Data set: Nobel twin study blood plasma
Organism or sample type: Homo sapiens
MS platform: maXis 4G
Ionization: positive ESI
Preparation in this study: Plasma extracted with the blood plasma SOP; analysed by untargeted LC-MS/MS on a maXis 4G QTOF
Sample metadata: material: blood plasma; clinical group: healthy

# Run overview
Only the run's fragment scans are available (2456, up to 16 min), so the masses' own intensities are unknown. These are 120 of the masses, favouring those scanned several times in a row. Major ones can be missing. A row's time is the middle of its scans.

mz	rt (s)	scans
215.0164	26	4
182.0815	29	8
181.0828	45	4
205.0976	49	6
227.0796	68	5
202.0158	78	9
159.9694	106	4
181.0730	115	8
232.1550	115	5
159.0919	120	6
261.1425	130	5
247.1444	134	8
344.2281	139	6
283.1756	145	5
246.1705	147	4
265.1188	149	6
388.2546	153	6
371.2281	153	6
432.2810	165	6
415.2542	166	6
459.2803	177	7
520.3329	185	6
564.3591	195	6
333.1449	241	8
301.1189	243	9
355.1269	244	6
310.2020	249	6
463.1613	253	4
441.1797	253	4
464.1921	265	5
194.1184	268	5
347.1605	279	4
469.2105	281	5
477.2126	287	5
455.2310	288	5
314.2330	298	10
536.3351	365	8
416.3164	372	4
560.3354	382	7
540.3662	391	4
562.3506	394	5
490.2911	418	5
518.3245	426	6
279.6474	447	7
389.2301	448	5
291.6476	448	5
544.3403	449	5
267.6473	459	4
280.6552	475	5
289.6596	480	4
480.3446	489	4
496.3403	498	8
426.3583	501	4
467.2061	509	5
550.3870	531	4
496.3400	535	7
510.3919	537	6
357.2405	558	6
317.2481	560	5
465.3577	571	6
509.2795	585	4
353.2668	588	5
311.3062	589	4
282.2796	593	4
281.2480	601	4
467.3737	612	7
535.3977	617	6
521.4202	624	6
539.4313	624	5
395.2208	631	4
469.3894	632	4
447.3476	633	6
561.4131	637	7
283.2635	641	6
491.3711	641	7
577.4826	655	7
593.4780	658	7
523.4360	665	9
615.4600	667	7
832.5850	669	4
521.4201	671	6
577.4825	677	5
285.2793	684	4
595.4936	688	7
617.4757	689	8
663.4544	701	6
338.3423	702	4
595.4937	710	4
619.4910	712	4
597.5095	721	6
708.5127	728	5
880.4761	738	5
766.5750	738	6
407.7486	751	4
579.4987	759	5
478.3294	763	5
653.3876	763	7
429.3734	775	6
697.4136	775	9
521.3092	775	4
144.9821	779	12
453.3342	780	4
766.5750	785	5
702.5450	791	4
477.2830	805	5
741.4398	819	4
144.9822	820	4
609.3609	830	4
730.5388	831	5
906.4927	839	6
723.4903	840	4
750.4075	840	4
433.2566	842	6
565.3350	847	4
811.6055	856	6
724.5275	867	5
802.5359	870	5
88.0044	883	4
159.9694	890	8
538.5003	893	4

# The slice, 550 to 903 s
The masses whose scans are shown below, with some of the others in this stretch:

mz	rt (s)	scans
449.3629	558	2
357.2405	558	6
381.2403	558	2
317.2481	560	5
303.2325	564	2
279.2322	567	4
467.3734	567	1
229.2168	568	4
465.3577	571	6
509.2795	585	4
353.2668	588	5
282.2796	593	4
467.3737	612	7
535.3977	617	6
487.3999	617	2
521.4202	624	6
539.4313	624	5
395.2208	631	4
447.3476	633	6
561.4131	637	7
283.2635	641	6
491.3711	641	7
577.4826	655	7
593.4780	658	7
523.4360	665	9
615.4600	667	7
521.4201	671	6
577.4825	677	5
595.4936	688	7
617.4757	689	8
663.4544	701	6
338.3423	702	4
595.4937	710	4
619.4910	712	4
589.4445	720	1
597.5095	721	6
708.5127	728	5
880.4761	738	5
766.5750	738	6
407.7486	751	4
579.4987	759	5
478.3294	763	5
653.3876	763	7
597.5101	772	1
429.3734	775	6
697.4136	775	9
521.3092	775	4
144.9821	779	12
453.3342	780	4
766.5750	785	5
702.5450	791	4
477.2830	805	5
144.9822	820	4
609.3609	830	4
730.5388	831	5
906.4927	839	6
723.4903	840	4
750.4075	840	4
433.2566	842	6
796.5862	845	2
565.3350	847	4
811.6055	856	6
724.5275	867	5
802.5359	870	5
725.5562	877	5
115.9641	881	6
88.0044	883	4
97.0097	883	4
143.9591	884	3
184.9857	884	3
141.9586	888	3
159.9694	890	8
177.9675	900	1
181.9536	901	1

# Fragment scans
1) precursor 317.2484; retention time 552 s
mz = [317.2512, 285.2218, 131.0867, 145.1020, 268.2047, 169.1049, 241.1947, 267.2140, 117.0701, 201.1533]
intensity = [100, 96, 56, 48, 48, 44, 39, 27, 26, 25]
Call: Mass differences fit CH4O to 285.2218. By mass alone: 145.1020 C11H13+, 117.0701 C9H9+. No formula scored well. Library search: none.

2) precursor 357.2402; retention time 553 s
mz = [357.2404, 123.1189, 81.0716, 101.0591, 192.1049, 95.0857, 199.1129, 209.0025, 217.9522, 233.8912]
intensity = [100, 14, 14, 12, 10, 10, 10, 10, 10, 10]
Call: Ion formula probably C21H34NaO3+. This scan alone may not settle the call.

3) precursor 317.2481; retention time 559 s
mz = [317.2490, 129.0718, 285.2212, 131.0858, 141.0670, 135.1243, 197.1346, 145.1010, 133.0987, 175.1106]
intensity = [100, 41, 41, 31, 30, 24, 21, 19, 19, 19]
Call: Ion formula C21H33O2+; adduct and structure open.

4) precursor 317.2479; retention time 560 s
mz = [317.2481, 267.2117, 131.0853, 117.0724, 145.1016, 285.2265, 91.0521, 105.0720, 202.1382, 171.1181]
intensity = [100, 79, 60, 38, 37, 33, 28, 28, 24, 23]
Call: Ion formula C21H33O2+; adduct and structure open.

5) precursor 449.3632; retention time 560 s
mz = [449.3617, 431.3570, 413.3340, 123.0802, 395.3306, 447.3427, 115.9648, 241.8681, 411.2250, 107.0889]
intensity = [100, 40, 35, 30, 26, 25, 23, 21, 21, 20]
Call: Ion formula probably C28H49O4+. Much of the strong signal is not assigned to this ion.

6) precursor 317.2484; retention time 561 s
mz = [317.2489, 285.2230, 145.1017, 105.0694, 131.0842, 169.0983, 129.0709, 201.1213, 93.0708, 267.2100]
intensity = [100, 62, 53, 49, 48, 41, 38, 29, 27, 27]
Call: Ion formula C21H33O2+; adduct and structure open.

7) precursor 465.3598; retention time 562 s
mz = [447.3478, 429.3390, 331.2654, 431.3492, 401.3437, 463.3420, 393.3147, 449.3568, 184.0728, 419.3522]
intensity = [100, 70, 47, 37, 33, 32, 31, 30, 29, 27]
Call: Ion formula C28H49O5+; adduct and structure open. This scan alone may not settle the call.

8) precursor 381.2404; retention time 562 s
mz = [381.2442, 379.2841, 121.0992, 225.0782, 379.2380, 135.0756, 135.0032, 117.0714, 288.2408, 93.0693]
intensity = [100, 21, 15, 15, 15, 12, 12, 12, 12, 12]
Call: By mass alone: 93.0693 C7H9+. No formula scored well. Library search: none.

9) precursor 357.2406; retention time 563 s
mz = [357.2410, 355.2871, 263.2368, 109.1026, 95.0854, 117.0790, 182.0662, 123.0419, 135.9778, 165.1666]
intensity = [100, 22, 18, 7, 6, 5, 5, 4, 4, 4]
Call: Ion formula probably C21H34NaO3+. This scan alone may not settle the call.

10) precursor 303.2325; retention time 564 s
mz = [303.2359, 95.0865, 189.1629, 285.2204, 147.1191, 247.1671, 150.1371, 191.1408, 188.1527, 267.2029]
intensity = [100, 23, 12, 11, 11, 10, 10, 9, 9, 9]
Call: No formula scored well. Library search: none.

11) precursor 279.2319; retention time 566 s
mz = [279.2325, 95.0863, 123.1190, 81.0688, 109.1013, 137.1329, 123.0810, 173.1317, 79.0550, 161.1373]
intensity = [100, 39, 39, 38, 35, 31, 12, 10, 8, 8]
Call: Ion formula C18H31O2+; adduct and structure open. This scan alone may not settle the call.

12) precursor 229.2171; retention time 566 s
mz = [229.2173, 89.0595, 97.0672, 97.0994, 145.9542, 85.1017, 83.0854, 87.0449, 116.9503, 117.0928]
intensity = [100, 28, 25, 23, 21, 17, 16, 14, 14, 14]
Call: Ion formula C14H29O2+; adduct and structure open. This scan alone may not settle the call. Much of the strong signal is not assigned to this ion.

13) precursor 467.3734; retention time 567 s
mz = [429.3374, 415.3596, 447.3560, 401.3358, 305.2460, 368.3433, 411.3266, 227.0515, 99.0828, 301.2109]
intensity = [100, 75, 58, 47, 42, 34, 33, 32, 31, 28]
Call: Ion formula probably C28H51O5+. Much of the strong signal is not assigned to this ion.

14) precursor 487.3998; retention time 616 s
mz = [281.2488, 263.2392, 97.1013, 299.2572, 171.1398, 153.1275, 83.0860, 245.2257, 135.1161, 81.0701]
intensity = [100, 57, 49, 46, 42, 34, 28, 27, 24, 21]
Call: Ion C28H55O6+, likely [M+H]+ of C28H54O6; structure open. Confidence 0.95. Class: Fatty Acyls.
Peak assignments: 81.0701 C6H9+; 83.0860 C6H11+; 97.1013 C7H13+; 135.1161 C10H15+; 153.1275 C10H17O+; 245.2257 C18H29+; 281.2488 C18H33O2+

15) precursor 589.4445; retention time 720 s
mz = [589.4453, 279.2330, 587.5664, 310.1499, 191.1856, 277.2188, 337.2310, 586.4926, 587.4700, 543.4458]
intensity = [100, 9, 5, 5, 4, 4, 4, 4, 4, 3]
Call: No formula scored well. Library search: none.

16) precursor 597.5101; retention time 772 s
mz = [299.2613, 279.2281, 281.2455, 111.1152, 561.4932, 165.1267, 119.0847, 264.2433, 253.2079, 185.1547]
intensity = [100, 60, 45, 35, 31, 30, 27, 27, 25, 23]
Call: Ion formula probably C36H69O6+. This scan alone may not settle the call. Much of the strong signal is not assigned to this ion.

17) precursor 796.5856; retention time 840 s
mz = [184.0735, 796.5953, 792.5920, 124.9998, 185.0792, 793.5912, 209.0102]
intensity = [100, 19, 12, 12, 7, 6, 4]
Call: Ion formula probably C45H83NO8P+.
Peak assignments: 124.9998 C2H6O4P+; 184.0735 C5H15NO4P+; 796.5953 C45H83NO8P+ (precursor)

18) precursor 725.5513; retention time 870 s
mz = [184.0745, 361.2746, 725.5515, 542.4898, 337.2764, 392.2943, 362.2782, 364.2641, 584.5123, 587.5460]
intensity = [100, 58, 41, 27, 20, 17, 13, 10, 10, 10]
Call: No formula scored well. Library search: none.

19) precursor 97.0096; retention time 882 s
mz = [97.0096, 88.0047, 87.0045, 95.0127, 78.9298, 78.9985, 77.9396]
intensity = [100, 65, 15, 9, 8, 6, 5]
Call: Ion formula C2H3F2O2+; adduct and structure open. This scan alone may not settle the call.

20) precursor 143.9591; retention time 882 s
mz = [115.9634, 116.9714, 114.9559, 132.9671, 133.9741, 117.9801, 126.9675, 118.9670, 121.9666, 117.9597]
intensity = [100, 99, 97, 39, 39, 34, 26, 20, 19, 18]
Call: Reads as inorganic or metal-containing ion. Confidence 0.80.

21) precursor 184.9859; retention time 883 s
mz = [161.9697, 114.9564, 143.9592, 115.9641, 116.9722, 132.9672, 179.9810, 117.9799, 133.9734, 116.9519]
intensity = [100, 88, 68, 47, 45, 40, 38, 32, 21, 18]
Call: Reads as inorganic or metal-containing ion. Confidence 0.80.

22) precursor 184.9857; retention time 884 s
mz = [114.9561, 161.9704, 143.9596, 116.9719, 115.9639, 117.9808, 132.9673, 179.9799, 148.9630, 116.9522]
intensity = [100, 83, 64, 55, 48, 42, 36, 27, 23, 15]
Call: Reads as inorganic or metal-containing ion. Confidence 0.80.

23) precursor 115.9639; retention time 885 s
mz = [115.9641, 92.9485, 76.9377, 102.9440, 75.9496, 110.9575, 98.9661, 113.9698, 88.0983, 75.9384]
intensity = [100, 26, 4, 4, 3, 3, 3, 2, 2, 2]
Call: Reads as inorganic or metal-containing ion. Confidence 0.80.

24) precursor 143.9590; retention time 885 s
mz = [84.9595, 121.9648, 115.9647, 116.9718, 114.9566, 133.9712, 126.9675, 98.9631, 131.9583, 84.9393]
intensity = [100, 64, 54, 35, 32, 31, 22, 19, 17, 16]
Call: Reads as inorganic or metal-containing ion. Confidence 0.80.

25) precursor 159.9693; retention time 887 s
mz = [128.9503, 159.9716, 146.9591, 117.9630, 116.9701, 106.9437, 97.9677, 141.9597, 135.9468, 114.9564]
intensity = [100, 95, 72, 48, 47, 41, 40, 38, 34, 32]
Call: Reads as inorganic or metal-containing ion. Confidence 0.65.

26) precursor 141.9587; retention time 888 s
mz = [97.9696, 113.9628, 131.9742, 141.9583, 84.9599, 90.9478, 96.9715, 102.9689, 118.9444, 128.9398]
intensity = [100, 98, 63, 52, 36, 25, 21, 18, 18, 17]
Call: Reads as inorganic or metal-containing ion. Confidence 0.80.

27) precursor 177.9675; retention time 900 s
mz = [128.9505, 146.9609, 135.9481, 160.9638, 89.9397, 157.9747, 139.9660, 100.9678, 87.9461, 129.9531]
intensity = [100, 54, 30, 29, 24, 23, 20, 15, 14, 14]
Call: Reads as inorganic or metal-containing ion. Confidence 0.65.

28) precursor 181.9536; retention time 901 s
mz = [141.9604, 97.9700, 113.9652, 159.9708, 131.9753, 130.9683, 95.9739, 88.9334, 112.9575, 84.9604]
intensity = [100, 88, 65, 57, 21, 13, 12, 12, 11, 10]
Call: Reads as inorganic or metal-containing ion. Confidence 0.80.

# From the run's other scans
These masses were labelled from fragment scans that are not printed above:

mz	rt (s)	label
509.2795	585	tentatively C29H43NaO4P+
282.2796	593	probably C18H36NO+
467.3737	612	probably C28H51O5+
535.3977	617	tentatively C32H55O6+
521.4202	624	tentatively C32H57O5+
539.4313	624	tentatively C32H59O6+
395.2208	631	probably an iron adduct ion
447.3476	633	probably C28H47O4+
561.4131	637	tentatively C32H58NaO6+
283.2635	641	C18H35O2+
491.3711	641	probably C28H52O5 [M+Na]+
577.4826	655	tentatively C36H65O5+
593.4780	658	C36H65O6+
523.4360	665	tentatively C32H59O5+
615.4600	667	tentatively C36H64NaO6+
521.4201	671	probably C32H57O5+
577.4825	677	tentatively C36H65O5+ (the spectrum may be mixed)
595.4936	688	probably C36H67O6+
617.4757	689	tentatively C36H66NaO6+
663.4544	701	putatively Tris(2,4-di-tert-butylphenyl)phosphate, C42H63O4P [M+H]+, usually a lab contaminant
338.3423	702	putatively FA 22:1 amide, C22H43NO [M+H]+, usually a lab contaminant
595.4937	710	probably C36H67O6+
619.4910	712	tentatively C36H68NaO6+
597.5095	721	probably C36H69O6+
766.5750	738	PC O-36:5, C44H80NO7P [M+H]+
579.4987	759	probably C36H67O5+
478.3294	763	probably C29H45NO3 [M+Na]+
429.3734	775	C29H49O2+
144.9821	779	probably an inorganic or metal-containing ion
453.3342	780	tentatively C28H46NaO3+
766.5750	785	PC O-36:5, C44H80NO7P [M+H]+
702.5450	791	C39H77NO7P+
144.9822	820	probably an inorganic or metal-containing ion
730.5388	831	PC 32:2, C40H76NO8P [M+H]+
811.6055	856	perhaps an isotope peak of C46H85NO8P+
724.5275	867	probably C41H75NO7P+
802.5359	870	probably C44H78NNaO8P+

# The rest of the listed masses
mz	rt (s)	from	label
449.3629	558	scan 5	tentatively C28H49O4+ (the spectrum may be mixed)
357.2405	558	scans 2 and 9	tentatively C21H34NaO3+
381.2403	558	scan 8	not assigned
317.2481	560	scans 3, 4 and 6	probably C21H33O2+
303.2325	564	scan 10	not assigned
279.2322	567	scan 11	probably C18H31O2+
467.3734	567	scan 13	tentatively C28H51O5+ (the spectrum may be mixed)
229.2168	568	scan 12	probably C14H29O2+ (the spectrum may be mixed)
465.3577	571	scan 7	probably C28H49O5+
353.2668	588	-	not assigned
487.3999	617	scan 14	probably C28H54O6 [M+H]+
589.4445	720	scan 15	not assigned
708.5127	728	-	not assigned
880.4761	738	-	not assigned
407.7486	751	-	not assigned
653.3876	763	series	likely a PEG-type polymer or detergent, one of a series with steps of C2H4O
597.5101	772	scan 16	tentatively C36H69O6+ (the spectrum may be mixed)
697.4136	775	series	likely a PEG-type polymer or detergent, one of a series with steps of C2H4O
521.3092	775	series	likely a PEG-type polymer or detergent, one of a series with steps of C2H4O
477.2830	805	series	likely a PEG-type polymer or detergent, one of a series with steps of C2H4O
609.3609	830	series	likely a PEG-type polymer or detergent, one of a series with steps of C2H4O
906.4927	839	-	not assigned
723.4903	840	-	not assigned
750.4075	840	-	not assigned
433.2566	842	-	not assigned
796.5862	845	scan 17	tentatively C45H83NO8P+
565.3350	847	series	likely a PEG-type polymer or detergent, one of a series with steps of C2H4O
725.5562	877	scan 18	not assigned
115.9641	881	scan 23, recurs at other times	probably an inorganic or metal-containing ion (perhaps background, or a peak's tail)
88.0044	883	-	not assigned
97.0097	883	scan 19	probably C2H3F2O2+
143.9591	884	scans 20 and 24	probably an inorganic or metal-containing ion
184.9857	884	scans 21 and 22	probably an inorganic or metal-containing ion
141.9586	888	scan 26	probably an inorganic or metal-containing ion
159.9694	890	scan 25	probably an inorganic or metal-containing ion
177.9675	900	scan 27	probably an inorganic or metal-containing ion
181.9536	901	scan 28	probably an inorganic or metal-containing ion